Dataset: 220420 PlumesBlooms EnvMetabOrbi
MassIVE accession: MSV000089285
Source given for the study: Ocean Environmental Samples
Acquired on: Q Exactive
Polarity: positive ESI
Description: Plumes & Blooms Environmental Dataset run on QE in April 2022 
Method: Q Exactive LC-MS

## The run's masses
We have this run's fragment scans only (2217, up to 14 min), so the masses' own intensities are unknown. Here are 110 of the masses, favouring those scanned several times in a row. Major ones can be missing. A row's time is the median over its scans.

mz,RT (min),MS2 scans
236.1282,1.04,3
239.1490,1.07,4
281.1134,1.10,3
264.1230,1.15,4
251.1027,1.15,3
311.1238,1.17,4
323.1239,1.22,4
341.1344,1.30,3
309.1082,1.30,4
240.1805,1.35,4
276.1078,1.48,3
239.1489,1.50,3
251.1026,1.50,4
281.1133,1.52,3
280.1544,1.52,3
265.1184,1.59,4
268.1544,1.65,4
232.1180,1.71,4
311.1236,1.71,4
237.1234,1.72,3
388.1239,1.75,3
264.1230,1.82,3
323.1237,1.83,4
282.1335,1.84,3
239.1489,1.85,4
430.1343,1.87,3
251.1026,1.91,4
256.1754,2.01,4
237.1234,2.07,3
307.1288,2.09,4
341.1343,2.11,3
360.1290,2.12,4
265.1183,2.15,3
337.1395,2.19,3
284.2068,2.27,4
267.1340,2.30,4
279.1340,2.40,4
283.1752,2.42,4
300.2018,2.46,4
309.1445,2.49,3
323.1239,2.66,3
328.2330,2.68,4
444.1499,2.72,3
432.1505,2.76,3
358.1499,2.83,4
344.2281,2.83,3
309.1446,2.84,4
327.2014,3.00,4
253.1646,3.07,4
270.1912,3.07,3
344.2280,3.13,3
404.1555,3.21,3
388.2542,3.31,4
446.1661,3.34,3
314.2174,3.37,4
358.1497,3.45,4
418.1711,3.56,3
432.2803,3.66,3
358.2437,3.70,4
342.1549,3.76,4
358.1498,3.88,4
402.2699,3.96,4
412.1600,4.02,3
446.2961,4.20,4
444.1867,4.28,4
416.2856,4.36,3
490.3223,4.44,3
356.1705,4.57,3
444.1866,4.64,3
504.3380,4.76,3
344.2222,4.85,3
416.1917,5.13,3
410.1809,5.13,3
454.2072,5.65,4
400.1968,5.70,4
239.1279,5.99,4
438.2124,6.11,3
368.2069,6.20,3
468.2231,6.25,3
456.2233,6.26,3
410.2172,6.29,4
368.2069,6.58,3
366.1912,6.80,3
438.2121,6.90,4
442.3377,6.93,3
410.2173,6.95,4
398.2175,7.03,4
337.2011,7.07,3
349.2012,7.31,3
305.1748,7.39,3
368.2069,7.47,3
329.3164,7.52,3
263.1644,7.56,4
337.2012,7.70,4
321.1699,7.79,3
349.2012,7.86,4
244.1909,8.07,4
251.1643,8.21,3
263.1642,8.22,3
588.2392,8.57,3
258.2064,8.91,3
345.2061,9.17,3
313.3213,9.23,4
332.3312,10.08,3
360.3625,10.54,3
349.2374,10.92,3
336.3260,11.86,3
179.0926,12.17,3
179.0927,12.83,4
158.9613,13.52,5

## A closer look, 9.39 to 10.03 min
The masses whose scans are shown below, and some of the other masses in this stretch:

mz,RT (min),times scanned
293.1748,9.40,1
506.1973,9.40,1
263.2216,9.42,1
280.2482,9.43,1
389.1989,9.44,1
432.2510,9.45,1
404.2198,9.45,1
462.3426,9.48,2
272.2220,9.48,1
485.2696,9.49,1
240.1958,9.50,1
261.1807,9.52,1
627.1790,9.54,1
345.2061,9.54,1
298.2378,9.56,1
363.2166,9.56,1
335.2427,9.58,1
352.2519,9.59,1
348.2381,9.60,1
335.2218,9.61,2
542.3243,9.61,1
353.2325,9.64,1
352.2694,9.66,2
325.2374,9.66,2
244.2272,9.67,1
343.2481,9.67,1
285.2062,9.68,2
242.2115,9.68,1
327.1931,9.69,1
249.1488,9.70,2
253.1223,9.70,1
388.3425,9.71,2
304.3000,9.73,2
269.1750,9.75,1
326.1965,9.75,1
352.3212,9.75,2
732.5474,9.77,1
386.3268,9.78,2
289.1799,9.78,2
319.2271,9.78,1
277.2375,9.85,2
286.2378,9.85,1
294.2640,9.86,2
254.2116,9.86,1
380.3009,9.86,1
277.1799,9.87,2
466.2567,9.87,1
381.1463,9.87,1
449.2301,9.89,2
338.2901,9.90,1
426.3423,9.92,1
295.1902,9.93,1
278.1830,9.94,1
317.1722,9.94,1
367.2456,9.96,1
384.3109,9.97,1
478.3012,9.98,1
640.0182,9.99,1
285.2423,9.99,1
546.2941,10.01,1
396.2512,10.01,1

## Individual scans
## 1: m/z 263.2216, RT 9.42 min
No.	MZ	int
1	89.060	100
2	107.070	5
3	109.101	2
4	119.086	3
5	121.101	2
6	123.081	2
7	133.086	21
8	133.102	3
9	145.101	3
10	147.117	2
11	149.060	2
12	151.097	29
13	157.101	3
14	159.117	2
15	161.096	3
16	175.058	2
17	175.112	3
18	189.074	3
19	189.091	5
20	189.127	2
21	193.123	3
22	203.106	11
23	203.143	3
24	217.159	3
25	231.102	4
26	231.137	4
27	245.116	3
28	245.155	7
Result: Tentatively 2-[2-(2-octoxyethoxy)ethoxy]ethanol, CCCCCCCCOCCOCCOCCO or a related isomer (C14H30O4, [M+H]+). Estimated probability 0.51. Class: Organooxygen compounds.
Peak formulas, by exact mass:
- 151.097 C6H15O4+
- 107.070 C4H11O3+
Candidates for C14H30O4 [M+H]+, with the chance of each:
- 2-[2-(2-octoxyethoxy)ethoxy]ethanol, CCCCCCCCOCCOCCOCCO 0.20
- not listed 0.80

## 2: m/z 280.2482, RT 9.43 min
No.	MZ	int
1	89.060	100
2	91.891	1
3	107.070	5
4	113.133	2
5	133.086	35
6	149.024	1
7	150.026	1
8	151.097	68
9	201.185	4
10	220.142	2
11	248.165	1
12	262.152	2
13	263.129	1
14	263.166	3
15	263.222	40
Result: Comes out with scan 1, and the two masses fit one molecule, C14H30O4, as [M+H]+ there and [M+NH4]+ here. That would make the ion C14H34NO4+.
Peak formulas, by exact mass:
- 263.222 C14H31O4+ loss of NH3
- 201.185 C12H25O2+
- 151.097 C6H15O4+
- 107.070 C4H11O3+
Candidates for C14H30O4 [M+NH4]+, with the chance of each:
- 2-[2-(2-octoxyethoxy)ethoxy]ethanol, CCCCCCCCOCCOCCOCCO 0.43
- not listed 0.57

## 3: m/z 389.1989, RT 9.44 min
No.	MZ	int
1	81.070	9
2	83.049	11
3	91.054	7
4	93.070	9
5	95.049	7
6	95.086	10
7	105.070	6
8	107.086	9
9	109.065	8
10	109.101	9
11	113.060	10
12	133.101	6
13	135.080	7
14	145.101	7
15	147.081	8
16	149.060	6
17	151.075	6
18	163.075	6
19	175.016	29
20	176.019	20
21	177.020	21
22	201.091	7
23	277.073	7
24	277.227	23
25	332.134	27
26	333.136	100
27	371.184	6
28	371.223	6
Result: Mass differences fit C4H8 to 333.136. Low-mass fragments fit 145.101 C11H13+, 135.080 C9H11O+, 133.101 C10H13+, 113.060 C6H9O2+, 109.101 C8H13+, 109.065 C7H9O+, 107.086 C8H11+, 105.070 C8H9+, 95.086 C7H11+, 95.049 C6H7O+, 93.070 C7H9+, 91.054 C7H7+, 83.049 C5H7O+, 81.070 C6H9+. Candidate ion formulas, none certain: C22H30ClN2O2+, score 0.08. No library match.

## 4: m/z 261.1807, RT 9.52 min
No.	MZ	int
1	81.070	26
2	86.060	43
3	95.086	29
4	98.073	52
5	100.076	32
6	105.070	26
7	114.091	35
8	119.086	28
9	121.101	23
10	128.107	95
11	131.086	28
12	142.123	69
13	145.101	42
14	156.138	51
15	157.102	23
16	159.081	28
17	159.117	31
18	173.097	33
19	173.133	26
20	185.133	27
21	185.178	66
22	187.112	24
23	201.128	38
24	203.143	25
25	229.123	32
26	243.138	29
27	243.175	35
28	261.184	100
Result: Low-mass fragments fit 156.138 C9H18NO+, 142.123 C8H16NO+, 128.107 C7H14NO+, 121.101 C9H13+, 114.091 C6H12NO+, 100.076 C5H10NO+, 95.086 C7H11+, 86.060 C4H8NO+, 81.070 C6H9+. Candidate ion formulas, none certain: C12H25N2O4+, score 0.21. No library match.

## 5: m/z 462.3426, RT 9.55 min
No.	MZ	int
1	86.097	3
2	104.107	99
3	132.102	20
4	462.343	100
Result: Tentatively LDGCC 14:0, CCCCCCCCCCCCCC(=O)OCC(O)COC(OCC[N+](C)(C)C)C(=O)[O-] or a related isomer (C24H47NO7, [M+H]+). Estimated probability 0.63.
Peak formulas, by exact mass:
- 462.343 precursor
- 132.102 C6H14NO2+
- 104.107 C5H14NO+

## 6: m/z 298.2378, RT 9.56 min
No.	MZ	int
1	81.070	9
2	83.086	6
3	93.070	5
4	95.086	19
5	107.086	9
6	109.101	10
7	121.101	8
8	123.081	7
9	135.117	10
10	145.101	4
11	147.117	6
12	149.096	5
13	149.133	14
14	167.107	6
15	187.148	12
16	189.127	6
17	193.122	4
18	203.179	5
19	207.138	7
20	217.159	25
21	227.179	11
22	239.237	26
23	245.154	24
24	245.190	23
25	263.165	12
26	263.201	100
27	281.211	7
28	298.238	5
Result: Ion C17H32NO3+, likely [M+NH4]+ of C17H28O3; structure open. Estimated probability 0.95.
Peak formulas, by exact mass:
- 298.238 precursor
- 281.211 C17H29O3+ loss of NH3
- 263.201 C17H27O2+ loss of H2O + NH3
- 245.190 C17H25O+ loss of 2 H2O + NH3
- 239.237 C16H31O+ loss of CHNO2
- 227.179 C17H23+
- 217.159 C15H21O+
- 203.179 C15H23+
- 187.148 C14H19+
- 167.107 C10H15O2+
- 149.133 C11H17+
- 149.096 C10H13O+
- 147.117 C11H15+
- 145.101 C11H13+
- 135.117 C10H15+
- 123.081 C8H11O+
- 121.101 C9H13+
- 109.101 C8H13+
- 107.086 C8H11+
- 95.086 C7H11+
- 93.070 C7H9+
- 83.086 C6H11+
- 81.070 C6H9+

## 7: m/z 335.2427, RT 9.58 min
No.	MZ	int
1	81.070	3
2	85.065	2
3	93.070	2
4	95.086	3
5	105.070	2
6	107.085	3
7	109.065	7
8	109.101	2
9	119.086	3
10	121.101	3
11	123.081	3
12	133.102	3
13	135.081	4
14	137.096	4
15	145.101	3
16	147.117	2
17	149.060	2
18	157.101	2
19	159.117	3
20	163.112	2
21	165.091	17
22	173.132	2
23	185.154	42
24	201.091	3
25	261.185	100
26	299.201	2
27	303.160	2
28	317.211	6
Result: Composition C17H35O6+; not identified further. Another ion of the same compound would help confirm this.

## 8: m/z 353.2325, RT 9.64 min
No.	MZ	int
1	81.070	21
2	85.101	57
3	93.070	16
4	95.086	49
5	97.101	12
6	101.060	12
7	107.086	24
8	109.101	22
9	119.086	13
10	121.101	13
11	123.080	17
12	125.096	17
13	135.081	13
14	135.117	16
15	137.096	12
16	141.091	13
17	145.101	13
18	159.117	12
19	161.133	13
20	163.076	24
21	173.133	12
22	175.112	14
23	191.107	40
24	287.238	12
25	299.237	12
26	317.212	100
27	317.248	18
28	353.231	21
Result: Composition C20H33O5+; not identified further. Estimated probability 1.00.
Peak formulas, by exact mass:
- 353.231 precursor
- 317.212 C20H29O3+ loss of 2 H2O
- 191.107 C12H15O2+
- 175.112 C12H15O+
- 173.133 C13H17+
- 163.076 C10H11O2+
- 161.133 C12H17+
- 159.117 C12H15+
- 145.101 C11H13+
- 141.091 C8H13O2+
- 137.096 C9H13O+
- 135.117 C10H15+
- 135.081 C9H11O+
- 125.096 C8H13O+
- 123.080 C8H11O+
- 121.101 C9H13+
- 119.086 C9H11+
- 109.101 C8H13+
- 107.086 C8H11+
- 101.060 C5H9O2+
- 97.101 C7H13+
- 95.086 C7H11+
- 93.070 C7H9+
- 85.101 C6H13+
- 81.070 C6H9+

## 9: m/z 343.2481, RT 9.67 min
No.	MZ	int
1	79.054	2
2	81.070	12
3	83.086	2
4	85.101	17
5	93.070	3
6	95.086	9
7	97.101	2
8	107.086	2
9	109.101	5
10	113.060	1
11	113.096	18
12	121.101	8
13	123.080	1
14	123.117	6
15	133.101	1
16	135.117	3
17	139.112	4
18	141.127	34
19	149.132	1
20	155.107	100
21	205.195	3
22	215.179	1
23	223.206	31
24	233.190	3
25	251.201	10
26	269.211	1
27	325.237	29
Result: Tentatively the lipid MG 16:2;O (C19H34O5, [M+H]+). Estimated probability 0.56.
Peak formulas, by exact mass:
- 325.237 C19H33O4+ loss of H2O
- 251.201 C16H27O2+ loss of C3H8O3
- 223.206 C15H27O+
- 155.107 C9H15O2+
- 141.127 C9H17O+
- 139.112 C9H15O+
- 123.117 C9H15+
- 121.101 C9H13+
- 113.096 C7H13O+
- 109.101 C8H13+
- 95.086 C7H11+
- 85.101 C6H13+
- 81.070 C6H9+

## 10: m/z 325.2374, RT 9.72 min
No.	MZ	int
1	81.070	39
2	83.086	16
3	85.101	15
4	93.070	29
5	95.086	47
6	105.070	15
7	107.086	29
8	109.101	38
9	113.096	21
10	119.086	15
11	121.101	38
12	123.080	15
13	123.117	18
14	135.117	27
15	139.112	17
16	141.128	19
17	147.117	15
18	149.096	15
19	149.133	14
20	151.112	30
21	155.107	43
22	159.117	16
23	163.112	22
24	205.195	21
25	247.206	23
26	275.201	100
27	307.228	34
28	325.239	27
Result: Comes out with scan 9, and together they fit one molecule, C19H34O5, as [M+H]+ there and [M+H-H2O]+ here. That would make the ion C19H33O4+.
Peak formulas, by exact mass:
- 325.239 precursor
- 307.228 C19H31O3+ loss of H2O
- 275.201 C18H27O2+
- 163.112 C11H15O+
- 159.117 C12H15+
- 151.112 C10H15O+
- 149.133 C11H17+
- 149.096 C10H13O+
- 147.117 C11H15+
- 139.112 C9H15O+
- 135.117 C10H15+
- 123.117 C9H15+
- 123.080 C8H11O+
- 121.101 C9H13+
- 119.086 C9H11+
- 109.101 C8H13+
- 107.086 C8H11+
- 105.070 C8H9+
- 95.086 C7H11+
- 93.070 C7H9+
- 83.086 C6H11+
- 81.070 C6H9+

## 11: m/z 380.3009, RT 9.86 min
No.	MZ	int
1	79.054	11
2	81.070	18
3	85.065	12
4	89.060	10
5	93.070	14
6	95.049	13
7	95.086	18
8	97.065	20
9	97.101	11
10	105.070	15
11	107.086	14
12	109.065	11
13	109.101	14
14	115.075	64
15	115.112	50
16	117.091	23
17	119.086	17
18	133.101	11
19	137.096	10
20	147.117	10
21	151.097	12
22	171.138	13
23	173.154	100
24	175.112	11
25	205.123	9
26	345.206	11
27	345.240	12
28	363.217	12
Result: Ion C19H42NO6+, likely [M+NH4]+ of C19H38O6; structure open. Estimated probability 0.93.
Peak formulas, by exact mass:
- 205.123 C13H17O2+
- 175.112 C12H15O+
- 173.154 C10H21O2+
- 171.138 C10H19O2+
- 151.097 C6H15O4+
- 147.117 C11H15+
- 137.096 C9H13O+
- 133.101 C10H13+
- 119.086 C9H11+
- 117.091 C6H13O2+
- 115.112 C7H15O+
- 115.075 C6H11O2+
- 109.101 C8H13+
- 109.065 C7H9O+
- 107.086 C8H11+
- 105.070 C8H9+
- 97.101 C7H13+
- 97.065 C6H9O+
- 95.086 C7H11+
- 95.049 C6H7O+
- 93.070 C7H9+
- 89.060 C4H9O2+
- 85.065 C5H9O+
- 81.070 C6H9+
- 79.054 C6H7+

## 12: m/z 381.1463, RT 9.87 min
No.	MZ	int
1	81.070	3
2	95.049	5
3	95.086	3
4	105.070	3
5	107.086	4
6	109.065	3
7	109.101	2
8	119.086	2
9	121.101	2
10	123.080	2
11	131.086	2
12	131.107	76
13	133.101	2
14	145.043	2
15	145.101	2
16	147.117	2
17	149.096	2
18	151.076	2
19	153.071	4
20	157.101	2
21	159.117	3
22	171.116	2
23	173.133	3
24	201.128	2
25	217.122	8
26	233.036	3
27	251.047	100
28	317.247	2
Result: Low-mass fragments fit 131.107 C7H15O2+. Candidate ion formulas, none certain: C19H26O6P+, score 0.26. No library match.

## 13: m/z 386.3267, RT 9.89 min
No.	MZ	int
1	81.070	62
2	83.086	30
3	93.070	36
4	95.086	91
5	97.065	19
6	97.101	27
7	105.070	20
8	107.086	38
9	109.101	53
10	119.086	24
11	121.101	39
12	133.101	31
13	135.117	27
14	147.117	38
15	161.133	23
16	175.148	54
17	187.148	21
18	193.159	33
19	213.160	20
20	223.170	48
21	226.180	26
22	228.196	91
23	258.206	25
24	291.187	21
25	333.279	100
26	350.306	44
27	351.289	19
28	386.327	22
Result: Tentative composition C22H44NO4+. Estimated probability 0.75.
Peak formulas, by exact mass:
- 386.327 precursor
- 351.289 C22H39O3+ loss of H2O + NH3
- 350.306 C22H40NO2+ loss of 2 H2O
- 333.279 C22H37O2+ loss of 2 H2O + NH3
- 258.206 C14H28NO3+
- 228.196 C13H26NO2+
- 226.180 C13H24NO2+
- 193.159 C13H21O+
- 187.148 C14H19+
- 175.148 C13H19+
- 161.133 C12H17+
- 147.117 C11H15+
- 135.117 C10H15+
- 133.101 C10H13+
- 121.101 C9H13+
- 119.086 C9H11+
- 109.101 C8H13+
- 107.086 C8H11+
- 105.070 C8H9+
- 97.101 C7H13+
- 97.065 C6H9O+
- 95.086 C7H11+
- 93.070 C7H9+
- 83.086 C6H11+
- 81.070 C6H9+

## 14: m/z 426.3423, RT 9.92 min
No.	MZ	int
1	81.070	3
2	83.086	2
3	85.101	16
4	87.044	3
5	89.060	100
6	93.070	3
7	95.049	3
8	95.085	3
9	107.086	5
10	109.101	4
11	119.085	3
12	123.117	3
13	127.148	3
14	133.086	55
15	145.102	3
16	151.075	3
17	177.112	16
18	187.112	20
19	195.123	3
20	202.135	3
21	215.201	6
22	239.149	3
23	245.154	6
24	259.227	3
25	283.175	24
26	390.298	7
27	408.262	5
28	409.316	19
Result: [M+NH4]+ of C21H44O7; best candidate, uncertain: CCCCCCCCCOCCOCCOCCOCCOCCOCCO. Estimated probability 0.63. Class: Organooxygen compounds.
Peak formulas, by exact mass:
- 409.316 C21H45O7+ loss of NH3
- 283.175 C12H27O7+
- 215.201 C13H27O2+
- 187.112 C13H15O+
- 177.112 C8H17O4+
- 133.086 C6H13O3+
- 107.086 C8H11+
- 89.060 C4H9O2+
- 85.101 C6H13+
Candidates for C21H44O7 [M+NH4]+, with the chance of each:
- CCCCCCCCCOCCOCCOCCOCCOCCOCCO 0.63
- not listed 0.37

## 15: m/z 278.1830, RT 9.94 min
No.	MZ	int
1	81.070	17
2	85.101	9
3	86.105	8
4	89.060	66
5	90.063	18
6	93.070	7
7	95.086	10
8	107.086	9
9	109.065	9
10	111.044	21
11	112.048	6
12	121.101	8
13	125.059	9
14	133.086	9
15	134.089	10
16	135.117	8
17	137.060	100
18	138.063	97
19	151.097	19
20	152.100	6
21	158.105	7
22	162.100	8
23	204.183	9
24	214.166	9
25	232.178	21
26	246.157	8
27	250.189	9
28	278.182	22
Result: Composition C17H25O3+; not identified further. The selected precursor is its M+1 isotope peak. Estimated probability 0.92.

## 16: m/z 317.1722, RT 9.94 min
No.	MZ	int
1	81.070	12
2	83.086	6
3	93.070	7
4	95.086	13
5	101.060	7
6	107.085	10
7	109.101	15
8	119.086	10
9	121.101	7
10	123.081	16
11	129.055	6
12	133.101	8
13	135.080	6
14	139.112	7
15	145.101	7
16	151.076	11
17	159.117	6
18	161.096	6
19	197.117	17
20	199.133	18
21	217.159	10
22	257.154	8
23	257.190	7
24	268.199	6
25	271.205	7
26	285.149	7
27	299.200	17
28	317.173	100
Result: Composition C17H26NaO4+; not identified further. Another ion of the same compound would help confirm this. Estimated probability 0.94.
Peak formulas, by exact mass:
- 317.173 precursor
- 257.154 C17H21O2+
- 217.159 C15H21O+
- 199.133 C11H19O3+
- 197.117 C11H17O3+
- 161.096 C11H13O+
- 159.117 C12H15+
- 151.076 C9H11O2+
- 145.101 C11H13+
- 139.112 C9H15O+
- 135.080 C9H11O+
- 133.101 C10H13+
- 129.055 C6H9O3+
- 123.081 C8H11O+
- 121.101 C9H13+
- 119.086 C9H11+
- 109.101 C8H13+
- 107.085 C8H11+
- 101.060 C5H9O2+
- 95.086 C7H11+
- 93.070 C7H9+
- 83.086 C6H11+
- 81.070 C6H9+

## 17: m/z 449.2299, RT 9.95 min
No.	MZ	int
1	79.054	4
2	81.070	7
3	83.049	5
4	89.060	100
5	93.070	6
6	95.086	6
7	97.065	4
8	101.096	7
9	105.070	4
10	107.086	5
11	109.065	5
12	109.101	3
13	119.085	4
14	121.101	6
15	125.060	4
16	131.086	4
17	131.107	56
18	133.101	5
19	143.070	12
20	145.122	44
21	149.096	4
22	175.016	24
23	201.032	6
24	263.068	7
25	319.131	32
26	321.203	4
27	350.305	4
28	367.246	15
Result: Ion C21H38O8P+, likely [M+H]+ of C21H37O8P; structure open. Estimated probability 0.85.
Peak formulas, by exact mass:
- 319.131 C14H24O6P+
- 263.068 C10H16O6P+
- 201.032 C8H10O4P+
- 175.016 C6H8O4P+
- 145.122 C8H17O2+
- 143.070 C7H11O3+
- 133.101 C10H13+
- 131.107 C7H15O2+
- 131.086 C10H11+
- 121.101 C9H13+
- 119.085 C9H11+
- 109.065 C7H9O+
- 107.086 C8H11+
- 101.096 C6H13O+
- 95.086 C7H11+
- 93.070 C7H9+
- 89.060 C4H9O2+
- 83.049 C5H7O+
- 81.070 C6H9+
Candidates for C21H37O8P [M+H]+, with the chance of each:
- CCCCOCCOCCOP(=O)(OCCOCCOCCC)Oc1ccccc1 (in silico) 0.21
- not listed 0.79

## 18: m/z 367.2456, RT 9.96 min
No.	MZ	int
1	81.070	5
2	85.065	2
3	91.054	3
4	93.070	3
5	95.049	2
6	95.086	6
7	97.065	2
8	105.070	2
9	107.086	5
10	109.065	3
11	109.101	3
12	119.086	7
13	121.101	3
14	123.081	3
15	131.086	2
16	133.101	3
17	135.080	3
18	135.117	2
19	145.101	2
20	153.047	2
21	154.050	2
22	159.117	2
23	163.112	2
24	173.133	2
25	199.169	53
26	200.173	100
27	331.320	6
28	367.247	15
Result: Tentative composition C19H36NaO5+. Another ion of the same compound would help confirm this.

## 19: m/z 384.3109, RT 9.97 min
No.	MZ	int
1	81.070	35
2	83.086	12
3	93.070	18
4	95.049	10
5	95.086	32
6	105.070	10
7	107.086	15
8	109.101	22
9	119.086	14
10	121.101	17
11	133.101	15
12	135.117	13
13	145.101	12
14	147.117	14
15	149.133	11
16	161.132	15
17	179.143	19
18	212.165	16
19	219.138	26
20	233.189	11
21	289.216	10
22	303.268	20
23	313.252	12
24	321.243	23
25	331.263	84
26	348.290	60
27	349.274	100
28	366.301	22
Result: Composition C22H42NO4+; not identified further. Estimated probability 0.99.
Peak formulas, by exact mass:
- 366.301 C22H40NO3+ loss of H2O
- 349.274 C22H37O3+ loss of H2O + NH3
- 348.290 C22H38NO2+ loss of 2 H2O
- 331.263 C22H35O2+ loss of 2 H2O + NH3
- 321.243 C20H33O3+
- 313.252 C22H33O+
- 303.268 C21H35O+
- 289.216 C19H29O2+
- 212.165 C12H22NO2+
- 179.143 C12H19O+
- 161.132 C12H17+
- 149.133 C11H17+
- 147.117 C11H15+
- 145.101 C11H13+
- 135.117 C10H15+
- 133.101 C10H13+
- 121.101 C9H13+
- 119.086 C9H11+
- 109.101 C8H13+
- 107.086 C8H11+
- 105.070 C8H9+
- 95.086 C7H11+
- 95.049 C6H7O+
- 93.070 C7H9+
- 83.086 C6H11+
- 81.070 C6H9+

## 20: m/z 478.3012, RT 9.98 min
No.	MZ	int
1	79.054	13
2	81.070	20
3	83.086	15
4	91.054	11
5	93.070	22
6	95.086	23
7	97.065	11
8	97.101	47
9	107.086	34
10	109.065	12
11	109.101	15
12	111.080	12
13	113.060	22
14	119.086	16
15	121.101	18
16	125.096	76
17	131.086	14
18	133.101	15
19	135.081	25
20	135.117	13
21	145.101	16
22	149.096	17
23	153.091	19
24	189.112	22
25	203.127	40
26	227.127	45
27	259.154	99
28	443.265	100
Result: Tentative composition C23H44NO9+.
Peak formulas, by exact mass:
- 443.265 C23H39O8+ loss of H2O + NH3
- 259.154 C13H23O5+
- 227.127 C12H19O4+
- 203.127 C10H19O4+
- 189.112 C9H17O4+
- 153.091 C9H13O2+
- 149.096 C10H13O+
- 145.101 C11H13+
- 135.117 C10H15+
- 135.081 C9H11O+
- 133.101 C10H13+
- 131.086 C10H11+
- 125.096 C8H13O+
- 121.101 C9H13+
- 119.086 C9H11+
- 113.060 C6H9O2+
- 111.080 C7H11O+
- 109.101 C8H13+
- 109.065 C7H9O+
- 107.086 C8H11+
- 97.101 C7H13+
- 97.065 C6H9O+
- 95.086 C7H11+
- 93.070 C7H9+
- 91.054 C7H7+
- 83.086 C6H11+
- 81.070 C6H9+
- 79.054 C6H7+

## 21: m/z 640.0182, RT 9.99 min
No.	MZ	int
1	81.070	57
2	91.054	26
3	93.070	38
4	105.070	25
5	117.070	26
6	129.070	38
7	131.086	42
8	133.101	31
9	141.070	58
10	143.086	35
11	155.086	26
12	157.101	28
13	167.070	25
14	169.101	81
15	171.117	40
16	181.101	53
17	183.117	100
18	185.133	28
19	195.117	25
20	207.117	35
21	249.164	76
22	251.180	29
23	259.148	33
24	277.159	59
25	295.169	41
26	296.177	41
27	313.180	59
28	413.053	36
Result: Low-mass fragments fit 171.117 C13H15+, 169.101 C13H13+, 157.101 C12H13+, 155.086 C12H11+, 143.086 C11H11+, 141.070 C11H9+, 133.101 C10H13+, 131.086 C10H11+, 129.070 C10H9+, 117.070 C9H9+, 105.070 C8H9+, 93.070 C7H9+, 91.054 C7H7+, 81.070 C6H9+. No confident formula. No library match.

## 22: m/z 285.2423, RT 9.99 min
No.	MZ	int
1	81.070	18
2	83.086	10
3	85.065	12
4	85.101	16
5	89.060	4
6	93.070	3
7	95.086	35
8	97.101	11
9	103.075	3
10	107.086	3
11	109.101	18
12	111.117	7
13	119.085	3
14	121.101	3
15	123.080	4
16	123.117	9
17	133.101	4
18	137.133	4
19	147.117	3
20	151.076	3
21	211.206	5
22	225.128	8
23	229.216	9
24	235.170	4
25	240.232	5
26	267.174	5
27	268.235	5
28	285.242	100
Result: Tentatively the lipid MG 14:0 (C17H34O4, [M+H-H2O]+). Estimated probability 0.66.
Peak formulas, by exact mass:
- 285.242 precursor
- 229.216 C14H29O2+ loss of C3H4O
- 211.206 C14H27O+ loss of C3H6O2
- 147.117 C11H15+
- 137.133 C10H17+
- 133.101 C10H13+
- 123.117 C9H15+
- 123.080 C8H11O+
- 121.101 C9H13+
- 119.085 C9H11+
- 111.117 C8H15+
- 109.101 C8H13+
- 107.086 C8H11+
- 103.075 C5H11O2+
- 97.101 C7H13+
- 95.086 C7H11+
- 93.070 C7H9+
- 85.101 C6H13+
- 85.065 C5H9O+
- 83.086 C6H11+
- 81.070 C6H9+

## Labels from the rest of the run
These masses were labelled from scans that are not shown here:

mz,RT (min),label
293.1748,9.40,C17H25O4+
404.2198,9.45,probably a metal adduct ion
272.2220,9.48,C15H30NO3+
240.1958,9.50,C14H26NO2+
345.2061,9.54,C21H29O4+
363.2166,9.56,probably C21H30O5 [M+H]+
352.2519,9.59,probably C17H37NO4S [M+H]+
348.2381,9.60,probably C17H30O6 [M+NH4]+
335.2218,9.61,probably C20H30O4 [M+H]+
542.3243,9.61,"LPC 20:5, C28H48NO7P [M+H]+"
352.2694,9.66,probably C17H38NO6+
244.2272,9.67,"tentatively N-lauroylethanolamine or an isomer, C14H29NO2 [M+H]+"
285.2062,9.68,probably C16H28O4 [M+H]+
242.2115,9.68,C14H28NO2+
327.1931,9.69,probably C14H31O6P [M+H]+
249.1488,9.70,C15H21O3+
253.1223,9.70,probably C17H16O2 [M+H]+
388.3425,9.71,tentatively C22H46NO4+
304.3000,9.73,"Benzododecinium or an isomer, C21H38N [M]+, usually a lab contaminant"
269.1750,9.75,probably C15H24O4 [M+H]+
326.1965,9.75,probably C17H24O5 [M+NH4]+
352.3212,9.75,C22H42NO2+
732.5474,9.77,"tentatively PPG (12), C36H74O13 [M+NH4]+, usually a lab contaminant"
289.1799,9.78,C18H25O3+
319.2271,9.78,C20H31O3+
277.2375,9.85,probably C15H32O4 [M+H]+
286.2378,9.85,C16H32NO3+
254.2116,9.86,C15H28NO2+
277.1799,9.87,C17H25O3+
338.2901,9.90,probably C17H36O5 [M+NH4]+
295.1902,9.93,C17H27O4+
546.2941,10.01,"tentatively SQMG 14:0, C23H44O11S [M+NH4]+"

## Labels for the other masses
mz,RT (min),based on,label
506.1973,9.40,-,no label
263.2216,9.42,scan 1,"tentatively 2-[2-(2-octoxyethoxy)ethoxy]ethanol or an isomer, C14H30O4 [M+H]+, usually a lab contaminant"
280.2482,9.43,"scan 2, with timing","probably [M+NH4]+ of the molecule that gives 263.2216 (tentatively 2-[2-(2-octoxyethoxy)ethoxy]ethanol or an isomer), usually a lab contaminant"
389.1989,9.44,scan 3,no label
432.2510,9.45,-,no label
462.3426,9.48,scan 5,"tentatively LDGCC 14:0 or an isomer, C24H47NO7 [M+H]+"
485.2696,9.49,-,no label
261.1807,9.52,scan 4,no label
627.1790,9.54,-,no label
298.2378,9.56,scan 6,probably C17H28O3 [M+NH4]+
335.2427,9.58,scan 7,probably C17H35O6+
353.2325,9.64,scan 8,C20H33O5+
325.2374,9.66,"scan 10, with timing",probably [M+H-H2O]+ of the molecule that gives 343.2481 (tentatively MG 16:2;O)
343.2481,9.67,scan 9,"tentatively MG 16:2;O, C19H34O5 [M+H]+"
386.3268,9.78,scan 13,tentatively C22H44NO4+
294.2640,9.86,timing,probably [M+NH4]+ of the molecule that gives 277.2375 (C15H32O4)
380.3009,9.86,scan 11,probably C19H38O6 [M+NH4]+
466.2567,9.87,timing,probably [M+NH4]+ of the molecule that gives 449.2301 (C21H37O8P)
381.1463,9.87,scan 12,no label
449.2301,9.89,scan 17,probably C21H37O8P [M+H]+
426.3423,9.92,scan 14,"tentatively CCCCCCCCCOCCOCCOCCOCCOCCOCCO, C21H44O7 [M+NH4]+, usually a lab contaminant"
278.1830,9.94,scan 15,perhaps an isotope peak of C17H25O3+
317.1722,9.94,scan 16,probably C17H26NaO4+
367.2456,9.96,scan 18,tentatively C19H36NaO5+
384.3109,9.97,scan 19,C22H42NO4+
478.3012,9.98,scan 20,tentatively C23H44NO9+
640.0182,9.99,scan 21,no label
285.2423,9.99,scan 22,"tentatively MG 14:0, C17H34O4 [M+H-H2O]+"
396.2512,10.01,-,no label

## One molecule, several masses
- At 9.42 min, 2 masses probably come from one molecule, tentatively 2-[2-(2-octoxyethoxy)ethoxy]ethanol or an isomer (C14H30O4), usually a lab contaminant: 263.2216 [M+H]+ and 280.2482 [M+NH4]+.
- At 9.67 min, 2 masses probably come from one molecule, tentatively MG 16:2;O (C19H34O5): 343.2481 [M+H]+ and 325.2374 [M+H-H2O]+.
- At 9.85 min, 2 masses probably come from one molecule, C15H32O4: 277.2375 [M+H]+ and 294.2640 [M+NH4]+.
- At 9.89 min, 2 masses probably come from one molecule, C21H37O8P: 449.2301 [M+H]+ and 466.2567 [M+NH4]+.